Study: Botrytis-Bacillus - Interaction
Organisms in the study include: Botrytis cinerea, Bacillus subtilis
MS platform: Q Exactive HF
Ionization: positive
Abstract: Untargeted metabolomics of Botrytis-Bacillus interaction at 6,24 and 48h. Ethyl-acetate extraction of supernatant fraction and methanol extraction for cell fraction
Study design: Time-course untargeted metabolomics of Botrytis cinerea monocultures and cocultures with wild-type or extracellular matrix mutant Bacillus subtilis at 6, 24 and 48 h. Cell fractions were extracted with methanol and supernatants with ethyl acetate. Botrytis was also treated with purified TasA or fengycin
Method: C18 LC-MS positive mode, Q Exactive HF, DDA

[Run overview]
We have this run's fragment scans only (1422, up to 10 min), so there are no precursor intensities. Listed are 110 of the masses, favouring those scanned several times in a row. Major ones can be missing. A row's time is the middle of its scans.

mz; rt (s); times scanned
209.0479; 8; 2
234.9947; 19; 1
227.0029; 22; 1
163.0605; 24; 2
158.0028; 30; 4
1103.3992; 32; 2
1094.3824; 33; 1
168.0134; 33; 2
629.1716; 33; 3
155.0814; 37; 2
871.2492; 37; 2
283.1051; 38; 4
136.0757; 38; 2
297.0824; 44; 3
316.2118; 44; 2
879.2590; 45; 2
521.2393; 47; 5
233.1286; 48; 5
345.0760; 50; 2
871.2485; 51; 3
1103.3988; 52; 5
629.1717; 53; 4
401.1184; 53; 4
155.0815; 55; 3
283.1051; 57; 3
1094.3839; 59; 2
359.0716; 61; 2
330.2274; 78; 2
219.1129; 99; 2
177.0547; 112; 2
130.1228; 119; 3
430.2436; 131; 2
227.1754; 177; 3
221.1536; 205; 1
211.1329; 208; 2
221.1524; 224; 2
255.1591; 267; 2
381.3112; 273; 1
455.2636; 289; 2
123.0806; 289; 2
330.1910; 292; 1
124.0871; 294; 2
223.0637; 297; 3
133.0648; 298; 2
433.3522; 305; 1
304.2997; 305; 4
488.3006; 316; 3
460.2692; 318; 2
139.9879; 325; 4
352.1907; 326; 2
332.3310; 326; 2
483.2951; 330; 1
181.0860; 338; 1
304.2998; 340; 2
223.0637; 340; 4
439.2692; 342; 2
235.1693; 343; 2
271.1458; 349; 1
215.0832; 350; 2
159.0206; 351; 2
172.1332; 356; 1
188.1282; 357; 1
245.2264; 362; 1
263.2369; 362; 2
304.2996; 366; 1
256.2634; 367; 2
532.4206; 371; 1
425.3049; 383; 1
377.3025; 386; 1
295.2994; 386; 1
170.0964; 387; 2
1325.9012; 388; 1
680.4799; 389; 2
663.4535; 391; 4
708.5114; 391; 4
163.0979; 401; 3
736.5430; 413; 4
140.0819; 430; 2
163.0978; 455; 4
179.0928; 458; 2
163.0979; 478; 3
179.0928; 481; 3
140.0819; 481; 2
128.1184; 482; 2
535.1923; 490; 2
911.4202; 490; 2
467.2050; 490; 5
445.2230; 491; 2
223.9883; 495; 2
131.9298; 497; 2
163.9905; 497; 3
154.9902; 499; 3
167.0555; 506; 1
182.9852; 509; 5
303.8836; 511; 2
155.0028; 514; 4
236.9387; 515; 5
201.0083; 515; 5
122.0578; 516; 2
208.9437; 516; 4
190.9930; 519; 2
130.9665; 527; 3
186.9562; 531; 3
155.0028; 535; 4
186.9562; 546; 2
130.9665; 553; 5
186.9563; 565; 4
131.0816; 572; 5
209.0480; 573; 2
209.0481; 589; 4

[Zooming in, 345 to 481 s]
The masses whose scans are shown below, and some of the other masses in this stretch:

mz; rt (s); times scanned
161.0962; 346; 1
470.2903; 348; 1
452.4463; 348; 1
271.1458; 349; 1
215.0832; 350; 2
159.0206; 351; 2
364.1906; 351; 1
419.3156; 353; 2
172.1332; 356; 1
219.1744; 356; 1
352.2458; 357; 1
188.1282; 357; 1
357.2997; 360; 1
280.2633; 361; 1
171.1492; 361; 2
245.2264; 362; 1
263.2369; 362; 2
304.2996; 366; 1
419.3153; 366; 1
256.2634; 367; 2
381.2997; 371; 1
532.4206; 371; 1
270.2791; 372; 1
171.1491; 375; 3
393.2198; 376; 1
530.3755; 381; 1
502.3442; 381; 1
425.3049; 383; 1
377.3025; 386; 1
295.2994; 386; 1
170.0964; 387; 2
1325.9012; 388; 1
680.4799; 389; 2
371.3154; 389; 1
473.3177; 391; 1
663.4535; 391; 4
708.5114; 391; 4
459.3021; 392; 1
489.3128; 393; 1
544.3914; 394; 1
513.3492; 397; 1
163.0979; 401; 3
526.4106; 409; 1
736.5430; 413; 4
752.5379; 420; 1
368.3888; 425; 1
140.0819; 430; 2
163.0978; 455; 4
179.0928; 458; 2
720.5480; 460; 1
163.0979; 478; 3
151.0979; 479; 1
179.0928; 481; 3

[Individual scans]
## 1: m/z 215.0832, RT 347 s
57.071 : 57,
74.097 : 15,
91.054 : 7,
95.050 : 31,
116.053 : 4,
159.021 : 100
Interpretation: C10H16O3P+; most likely C10H15O3P as [M+H]+. No structure assigned. Estimated probability 0.82.
Peaks: 159.021 = C6H8O3P+ loss of C4H8 | 91.054 = C7H7+ | 57.071 = C4H9+
Candidates for C10H15O3P [M+H]+, with the chance of each: tert-butyl(phenoxy)phosphinic acid, CC(C)(C)P(=O)(O)Oc1ccccc1, p=14% | (2-tert-butylphenyl) dihydrogen phosphite, CC(C)(C)c1ccccc1OP(O)O, p=4% | not listed, p=82%

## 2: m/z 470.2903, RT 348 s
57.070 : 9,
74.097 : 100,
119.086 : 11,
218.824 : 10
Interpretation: Ion formula probably C28H40NO5+. This scan alone may not settle the call. Estimated probability 0.70.
Peaks: 119.086 = C9H11+ | 74.097 = C4H12N+ | 57.070 = C4H9+

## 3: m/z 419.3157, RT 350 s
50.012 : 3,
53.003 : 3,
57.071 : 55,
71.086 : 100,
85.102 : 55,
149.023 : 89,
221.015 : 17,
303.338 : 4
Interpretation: C26H43O4+; most likely C26H42O4 as [M+H]+. No structure assigned. Estimated probability 0.97.
Peaks: 149.023 = C8H5O3+ | 85.102 = C6H13+ | 71.086 = C5H11+ | 57.071 = C4H9+

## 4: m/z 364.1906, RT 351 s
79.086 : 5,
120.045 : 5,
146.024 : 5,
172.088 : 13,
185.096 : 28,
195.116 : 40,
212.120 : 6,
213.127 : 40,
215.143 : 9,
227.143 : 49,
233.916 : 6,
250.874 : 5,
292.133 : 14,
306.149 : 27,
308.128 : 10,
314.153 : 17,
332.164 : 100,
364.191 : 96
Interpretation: Ion formula probably C23H26NO3+. Estimated probability 0.76.
Peaks: 364.191 = precursor | 308.128 = C19H18NO3+ loss of C4H8 | 306.149 = C20H20NO2+ loss of C3H6O | 292.133 = C19H18NO2+ loss of C4H8O | 227.143 = C16H19O+ | 215.143 = C15H19O+ | 213.127 = C15H17O+ | 195.116 = C15H15+ | 185.096 = C13H13O+ | 172.088 = C12H12O+• | 120.045 = C7H6NO+

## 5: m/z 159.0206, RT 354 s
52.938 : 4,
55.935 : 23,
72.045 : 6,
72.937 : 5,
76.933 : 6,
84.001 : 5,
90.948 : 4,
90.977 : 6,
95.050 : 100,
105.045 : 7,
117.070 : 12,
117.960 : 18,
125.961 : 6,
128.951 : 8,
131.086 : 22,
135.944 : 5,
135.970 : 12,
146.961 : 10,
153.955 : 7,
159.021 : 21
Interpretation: Ion formula probably C6H8O3P+.

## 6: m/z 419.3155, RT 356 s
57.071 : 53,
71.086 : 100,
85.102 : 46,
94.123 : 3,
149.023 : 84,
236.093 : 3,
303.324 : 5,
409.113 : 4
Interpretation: C26H43O4+; most likely C26H42O4 as [M+H]+. No structure assigned. Estimated probability 0.98. Likely class: Benzene and substituted derivatives.
Peaks: 149.023 = C8H5O3+ | 85.102 = C6H13+ | 71.086 = C5H11+ | 57.071 = C4H9+

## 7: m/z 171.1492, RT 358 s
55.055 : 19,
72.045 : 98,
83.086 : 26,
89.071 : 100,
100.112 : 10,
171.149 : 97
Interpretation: C9H19N2O+; most likely C9H18N2O as [M+H]+. No structure assigned. Estimated probability 0.90.
Peaks: 171.149 = precursor | 100.112 = C6H14N+ loss of C3H5NO | 89.071 = C3H9N2O+ loss of C6H10 | 83.086 = C6H11+ loss of C3H8N2O | 72.045 = C3H6NO+ loss of C6H13N | 55.055 = C4H7+
Candidates for C9H18N2O [M+H]+, with the chance of each: 3-Cyclohexyl-1,1-dimethylurea, CN(C)C(=O)NC1CCCCC1, p=28% | not listed, p=72%

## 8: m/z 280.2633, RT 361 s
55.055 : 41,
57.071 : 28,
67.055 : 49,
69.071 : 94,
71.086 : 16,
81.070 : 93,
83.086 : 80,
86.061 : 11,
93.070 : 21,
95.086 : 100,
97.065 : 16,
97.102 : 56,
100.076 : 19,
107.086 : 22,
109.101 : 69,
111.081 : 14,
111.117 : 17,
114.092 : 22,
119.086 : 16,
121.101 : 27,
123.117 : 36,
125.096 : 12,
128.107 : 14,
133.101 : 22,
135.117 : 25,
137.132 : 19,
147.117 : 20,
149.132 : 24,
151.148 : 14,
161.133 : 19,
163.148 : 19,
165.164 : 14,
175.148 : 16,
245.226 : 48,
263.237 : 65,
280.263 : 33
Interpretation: A weak lead: FA 18:2 amide, C18H33NO, [M+H]+. Estimated probability 0.66.
Peaks: 280.263 = precursor | 263.237 = C18H31O+ loss of NH3 | 245.226 = C18H29+ loss of H2O + NH3 | 165.164 = C12H21+ | 163.148 = C12H19+ | 151.148 = C11H19+ | 149.132 = C11H17+ | 147.117 = C11H15+ | 137.132 = C10H17+ | 135.117 = C10H15+ | 133.101 = C10H13+ | 128.107 = C7H14NO+ | 125.096 = C8H13O+ | 123.117 = C9H15+ | 121.101 = C9H13+ | 119.086 = C9H11+ | 114.092 = C6H12NO+ | 111.117 = C8H15+ | 111.081 = C7H11O+ | 109.101 = C8H13+ | 107.086 = C8H11+ | 100.076 = C5H10NO+ | 97.102 = C7H13+ | 97.065 = C6H9O+ | 95.086 = C7H11+ | 93.070 = C7H9+ | 86.061 = C4H8NO+ | 83.086 = C6H11+ | 81.070 = C6H9+ | 71.086 = C5H11+ | 69.071 = C5H9+ | 67.055 = C5H7+ | 57.071 = C4H9+ | 55.055 = C4H7+

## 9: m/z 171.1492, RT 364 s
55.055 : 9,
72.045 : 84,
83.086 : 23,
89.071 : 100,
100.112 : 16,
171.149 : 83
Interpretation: C9H19N2O+; most likely C9H18N2O as [M+H]+. No structure assigned. Estimated probability 0.90.
Peaks: 171.149 = precursor | 100.112 = C6H14N+ loss of C3H5NO | 89.071 = C3H9N2O+ loss of C6H10 | 83.086 = C6H11+ loss of C3H8N2O | 72.045 = C3H6NO+ loss of C6H13N | 55.055 = C4H7+
Candidates for C9H18N2O [M+H]+, with the chance of each: 3-Cyclohexyl-1,1-dimethylurea, CN(C)C(=O)NC1CCCCC1, p=28% | not listed, p=72%

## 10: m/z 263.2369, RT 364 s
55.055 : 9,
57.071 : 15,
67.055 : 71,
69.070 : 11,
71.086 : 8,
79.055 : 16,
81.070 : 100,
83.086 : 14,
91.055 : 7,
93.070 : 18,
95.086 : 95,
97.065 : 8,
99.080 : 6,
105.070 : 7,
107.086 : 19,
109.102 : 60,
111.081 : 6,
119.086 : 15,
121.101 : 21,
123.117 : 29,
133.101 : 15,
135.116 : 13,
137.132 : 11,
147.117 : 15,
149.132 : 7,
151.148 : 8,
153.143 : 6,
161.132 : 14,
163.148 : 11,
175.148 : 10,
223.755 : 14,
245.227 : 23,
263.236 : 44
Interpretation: Appears at about the same time as scan 8, and the two masses fit one molecule, C18H33NO, as [M+H]+ there and [M+H-NH3]+ here. That would make the ion C18H31O+.
Peaks: 263.236 = precursor | 245.227 = C18H29+ loss of H2O | 175.148 = C13H19+ loss of C5H12O | 163.148 = C12H19+ | 161.132 = C12H17+ | 151.148 = C11H19+ | 149.132 = C11H17+ | 147.117 = C11H15+ | 137.132 = C10H17+ | 135.116 = C10H15+ | 133.101 = C10H13+ | 123.117 = C9H15+ | 121.101 = C9H13+ | 119.086 = C9H11+ | 111.081 = C7H11O+ | 109.102 = C8H13+ | 107.086 = C8H11+ | 105.070 = C8H9+ | 99.080 = C6H11O+ | 97.065 = C6H9O+ | 95.086 = C7H11+ | 93.070 = C7H9+ | 91.055 = C7H7+ | 83.086 = C6H11+ | 81.070 = C6H9+ | 79.055 = C6H7+ | 71.086 = C5H11+ | 69.070 = C5H9+ | 67.055 = C5H7+ | 57.071 = C4H9+ | 55.055 = C4H7+

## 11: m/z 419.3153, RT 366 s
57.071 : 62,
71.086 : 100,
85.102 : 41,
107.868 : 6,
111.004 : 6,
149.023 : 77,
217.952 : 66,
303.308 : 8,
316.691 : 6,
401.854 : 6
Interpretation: C26H43O4+; most likely C26H42O4 as [M+H]+. No structure assigned. Estimated probability 0.94. Likely class: Benzene and substituted derivatives.
Peaks: 149.023 = C8H5O3+ | 85.102 = C6H13+ | 71.086 = C5H11+ | 57.071 = C4H9+

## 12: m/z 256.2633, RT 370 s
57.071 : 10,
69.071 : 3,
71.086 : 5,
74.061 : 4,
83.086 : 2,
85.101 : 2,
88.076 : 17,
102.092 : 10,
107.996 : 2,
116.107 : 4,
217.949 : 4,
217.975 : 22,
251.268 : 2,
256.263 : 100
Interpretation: Likely Palmitamide, CCCCCCCCCCCCCCCC(N)=O or a close isomer (C16H33NO, [M+H]+). Estimated probability 0.83. Likely class: Fatty Acyls.
Peaks: 256.263 = precursor | 116.107 = C6H14NO+ | 102.092 = C5H12NO+ | 88.076 = C4H10NO+ | 85.101 = C6H13+ | 83.086 = C6H11+ | 74.061 = C3H8NO+ | 71.086 = C5H11+ | 69.071 = C5H9+ | 57.071 = C4H9+

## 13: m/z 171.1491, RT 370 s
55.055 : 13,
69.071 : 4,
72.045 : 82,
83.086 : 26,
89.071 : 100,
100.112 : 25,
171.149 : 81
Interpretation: C9H19N2O+; most likely C9H18N2O as [M+H]+. No structure assigned. Estimated probability 0.89.
Peaks: 171.149 = precursor | 100.112 = C6H14N+ loss of C3H5NO | 89.071 = C3H9N2O+ loss of C6H10 | 83.086 = C6H11+ loss of C3H8N2O | 72.045 = C3H6NO+ loss of C6H13N | 55.055 = C4H7+
Candidates for C9H18N2O [M+H]+, with the chance of each: 3-Cyclohexyl-1,1-dimethylurea, CN(C)C(=O)NC1CCCCC1, p=28% | not listed, p=72%

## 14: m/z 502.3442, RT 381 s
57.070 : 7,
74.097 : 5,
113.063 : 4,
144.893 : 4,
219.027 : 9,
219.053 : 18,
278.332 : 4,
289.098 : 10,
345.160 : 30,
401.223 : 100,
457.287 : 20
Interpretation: Precursor loses C2H7N to 457.287. Small ions: 74.097 C4H12N+.

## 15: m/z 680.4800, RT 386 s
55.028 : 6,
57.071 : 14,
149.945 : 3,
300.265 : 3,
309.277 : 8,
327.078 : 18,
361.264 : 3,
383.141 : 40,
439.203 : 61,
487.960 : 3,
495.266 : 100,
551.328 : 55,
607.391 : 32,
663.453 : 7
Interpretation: Likely Tris(2,4-di-tert-butylphenyl)phosphate, CC(C)(C)c1ccc(OP(=O)(Oc2ccc(C(C)(C)C)cc2C(C)(C)C)Oc2ccc(C(C)(C)C)cc2C(C)(C)C)c(C(C)(C)C)c1 (C42H63O4P, [M+NH4]+). Estimated probability 0.83.
Peaks: 663.453 = C42H64O4P+ loss of NH3 | 607.391 = C38H56O4P+ loss of C4H11N | 551.328 = C34H48O4P+ | 495.266 = C30H40O4P+ | 439.203 = C26H32O4P+ | 383.141 = C22H24O4P+ | 327.078 = C18H16O4P+ | 57.071 = C4H9+ (piece *C(C)(C)C)
Candidates for C42H63O4P [M+NH4]+, with the chance of each: Tris(2,4-di-tert-butylphenyl)phosphate, CC(C)(C)c1ccc(OP(=O)(Oc2ccc(C(C)(C)C)cc2C(C)(C)C)Oc2ccc(C(C)(C)C)cc2C(C)(C)C)c(C(C)(C)C)c1, p=83% | not listed, p=17%

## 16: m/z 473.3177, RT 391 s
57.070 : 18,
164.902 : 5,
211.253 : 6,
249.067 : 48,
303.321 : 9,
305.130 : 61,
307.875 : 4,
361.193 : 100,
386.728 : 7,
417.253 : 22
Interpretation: C29H46O3P+; most likely C29H45O3P as [M+H]+. No structure assigned. Estimated probability 0.90. Likely class: Benzene and substituted derivatives.
Peaks: 361.193 = C21H30O3P+ | 305.130 = C17H22O3P+ | 249.067 = C13H14O3P+ | 57.070 = C4H9+
Candidates for C29H45O3P [M+H]+, with the chance of each: CC(C)(C)c1ccc(OP(C)(=O)Oc2ccc(C(C)(C)C)cc2C(C)(C)C)c(C(C)(C)C)c1, p=25% | bis(2,4-ditert-butylphenyl) methyl phosphite, COP(Oc1ccc(C(C)(C)C)cc1C(C)(C)C)Oc1ccc(C(C)(C)C)cc1C(C)(C)C, p=14% | Cc1cc(C(C)(C)C)c(OP(O)Oc2ccc(C(C)(C)C)cc2C(C)(C)C)c(C(C)(C)C)c1, p=11% | not listed, p=50%

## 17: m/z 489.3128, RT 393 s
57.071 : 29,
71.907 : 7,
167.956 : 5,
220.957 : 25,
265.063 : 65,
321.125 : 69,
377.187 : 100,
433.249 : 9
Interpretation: C29H46O4P+; most likely C29H45O4P as [M+H]+. No structure assigned. Estimated probability 0.94. Likely class: Organic phosphoric acids and derivatives.
Peaks: 377.187 = C21H30O4P+ | 321.125 = C17H22O4P+ | 265.063 = C13H14O4P+ | 57.071 = C4H9+

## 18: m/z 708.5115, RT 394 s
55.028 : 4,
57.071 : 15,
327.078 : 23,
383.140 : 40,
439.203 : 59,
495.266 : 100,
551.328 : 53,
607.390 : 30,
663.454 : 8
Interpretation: Formula candidates: C44H71NO4P+ 0.22.

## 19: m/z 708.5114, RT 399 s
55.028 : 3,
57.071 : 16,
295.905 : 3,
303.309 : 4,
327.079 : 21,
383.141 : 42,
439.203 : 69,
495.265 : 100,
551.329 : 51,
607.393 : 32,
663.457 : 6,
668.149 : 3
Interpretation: Formula candidates: C44H71NO4P+ 0.26.

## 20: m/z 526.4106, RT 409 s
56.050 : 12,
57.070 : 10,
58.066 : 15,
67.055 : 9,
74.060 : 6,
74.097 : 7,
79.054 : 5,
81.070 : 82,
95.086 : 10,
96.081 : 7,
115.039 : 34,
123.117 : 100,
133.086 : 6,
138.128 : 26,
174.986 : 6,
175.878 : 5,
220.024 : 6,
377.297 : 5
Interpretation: Ion formula probably C30H56NO6+. Estimated probability 0.50.
Peaks: 138.128 = C9H16N+ | 123.117 = C9H15+ | 115.039 = C5H7O3+ | 96.081 = C6H10N+ | 95.086 = C7H11+ | 81.070 = C6H9+ | 79.054 = C6H7+ | 74.097 = C4H12N+ | 74.060 = C3H8NO+ | 67.055 = C5H7+ | 58.066 = C3H8N+ | 57.070 = C4H9+ | 56.050 = C3H6N+

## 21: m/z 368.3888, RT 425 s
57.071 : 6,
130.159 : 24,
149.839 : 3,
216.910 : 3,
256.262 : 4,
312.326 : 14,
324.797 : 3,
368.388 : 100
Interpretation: C24H50NO+; most likely C24H49NO as [M+H]+. No structure assigned. Estimated probability 0.97. Likely class: Fatty Acyls.
Peaks: 368.388 = precursor | 312.326 = C20H42NO+ loss of C4H8 | 130.159 = C8H20N+ | 57.071 = C4H9+
Candidates for C24H49NO [M+H]+, with the chance of each: N,N-dibutylhexadecanamide, CCCCCCCCCCCCCCCC(=O)N(CCCC)CCCC, p=50% | not listed, p=50%

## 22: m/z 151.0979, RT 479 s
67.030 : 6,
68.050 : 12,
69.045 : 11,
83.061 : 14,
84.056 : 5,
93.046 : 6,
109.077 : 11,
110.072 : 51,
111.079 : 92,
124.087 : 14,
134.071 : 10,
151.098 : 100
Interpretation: The ion is C7H11N4+. Estimated probability 1.00.
Peaks: 151.098 = precursor | 134.071 = C7H8N3+ loss of NH3 | 124.087 = C6H10N3+ loss of HCN | 110.072 = C5H8N3+ loss of C2H3N | 109.077 = C6H9N2+ loss of CH2N2 | 93.046 = C5H5N2+ loss of C2H6N2 | 84.056 = C3H6N3+ loss of C4H5N | 83.061 = C4H7N2+ loss of C3H4N2 | 69.045 = C3H5N2+ loss of C4H6N2 | 68.050 = C4H6N+ loss of C3H5N3 | 67.030 = C3H3N2+ loss of C4H8N2

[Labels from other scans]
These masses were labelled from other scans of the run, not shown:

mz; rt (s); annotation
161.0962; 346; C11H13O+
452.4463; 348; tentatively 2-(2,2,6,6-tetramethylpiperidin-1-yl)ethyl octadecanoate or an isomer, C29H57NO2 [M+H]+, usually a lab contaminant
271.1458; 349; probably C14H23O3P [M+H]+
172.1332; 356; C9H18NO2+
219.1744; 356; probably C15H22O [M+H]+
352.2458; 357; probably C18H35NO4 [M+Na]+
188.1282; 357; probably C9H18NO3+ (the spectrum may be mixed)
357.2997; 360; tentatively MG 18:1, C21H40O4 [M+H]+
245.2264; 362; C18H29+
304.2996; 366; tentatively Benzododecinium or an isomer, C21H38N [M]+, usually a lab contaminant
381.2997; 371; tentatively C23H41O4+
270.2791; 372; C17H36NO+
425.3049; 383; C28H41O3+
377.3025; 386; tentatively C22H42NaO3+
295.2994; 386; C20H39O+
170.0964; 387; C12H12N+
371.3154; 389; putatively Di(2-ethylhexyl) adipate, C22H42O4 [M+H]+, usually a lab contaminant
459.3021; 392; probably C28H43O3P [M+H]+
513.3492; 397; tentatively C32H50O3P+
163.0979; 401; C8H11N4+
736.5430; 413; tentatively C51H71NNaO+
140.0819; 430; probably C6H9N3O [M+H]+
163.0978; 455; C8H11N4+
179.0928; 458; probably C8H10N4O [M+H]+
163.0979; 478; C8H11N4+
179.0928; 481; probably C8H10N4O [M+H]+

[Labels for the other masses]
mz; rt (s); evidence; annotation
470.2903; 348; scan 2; tentatively C28H40NO5+
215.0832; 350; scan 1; probably C10H15O3P [M+H]+
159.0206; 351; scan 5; tentatively C6H8O3P+
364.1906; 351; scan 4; tentatively C23H26NO3+
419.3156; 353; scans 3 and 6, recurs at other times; probably C26H42O4 [M+H]+ (perhaps background, or a peak's tail)
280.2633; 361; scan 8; tentatively FA 18:2 amide, C18H33NO [M+H]+
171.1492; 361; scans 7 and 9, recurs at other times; probably C9H18N2O [M+H]+ (perhaps background, or a peak's tail)
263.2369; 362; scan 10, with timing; probably [M+H-NH3]+ of the molecule that gives 280.2633 (tentatively FA 18:2 amide)
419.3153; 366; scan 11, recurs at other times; probably C26H42O4 [M+H]+ (perhaps background, or a peak's tail)
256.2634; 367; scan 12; likely Palmitamide or an isomer, C16H33NO [M+H]+, usually a lab contaminant
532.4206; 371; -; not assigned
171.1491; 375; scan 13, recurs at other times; probably C9H18N2O [M+H]+ (perhaps background, or a peak's tail)
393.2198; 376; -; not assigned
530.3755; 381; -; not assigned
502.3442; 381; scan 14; not assigned
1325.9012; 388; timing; probably [2M+H]+ of the molecule that gives 680.4799 (likely Tris(2,4-di-tert-butylphenyl)phosphate), usually a lab contaminant
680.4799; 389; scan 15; likely Tris(2,4-di-tert-butylphenyl)phosphate, C42H63O4P [M+NH4]+, usually a lab contaminant
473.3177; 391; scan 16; probably C29H45O3P [M+H]+
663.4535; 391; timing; probably [M+H]+ of the molecule that gives 680.4799 (likely Tris(2,4-di-tert-butylphenyl)phosphate), usually a lab contaminant
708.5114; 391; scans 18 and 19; not assigned
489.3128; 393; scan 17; probably C29H45O4P [M+H]+
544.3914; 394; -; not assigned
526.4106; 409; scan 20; tentatively C30H56NO6+
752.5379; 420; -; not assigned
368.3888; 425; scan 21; probably C24H49NO [M+H]+
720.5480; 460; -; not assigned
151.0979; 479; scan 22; C7H11N4+

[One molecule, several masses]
- At 361 s, 2 masses probably come from one molecule, tentatively FA 18:2 amide (C18H33NO): 280.2633 [M+H]+ and 263.2369 [M+H-NH3]+.
- At 389 s, 3 masses probably come from one molecule, likely Tris(2,4-di-tert-butylphenyl)phosphate (C42H63O4P), usually a lab contaminant: 680.4799 [M+NH4]+, 663.4535 [M+H]+ and 1325.9012 [2M+H]+.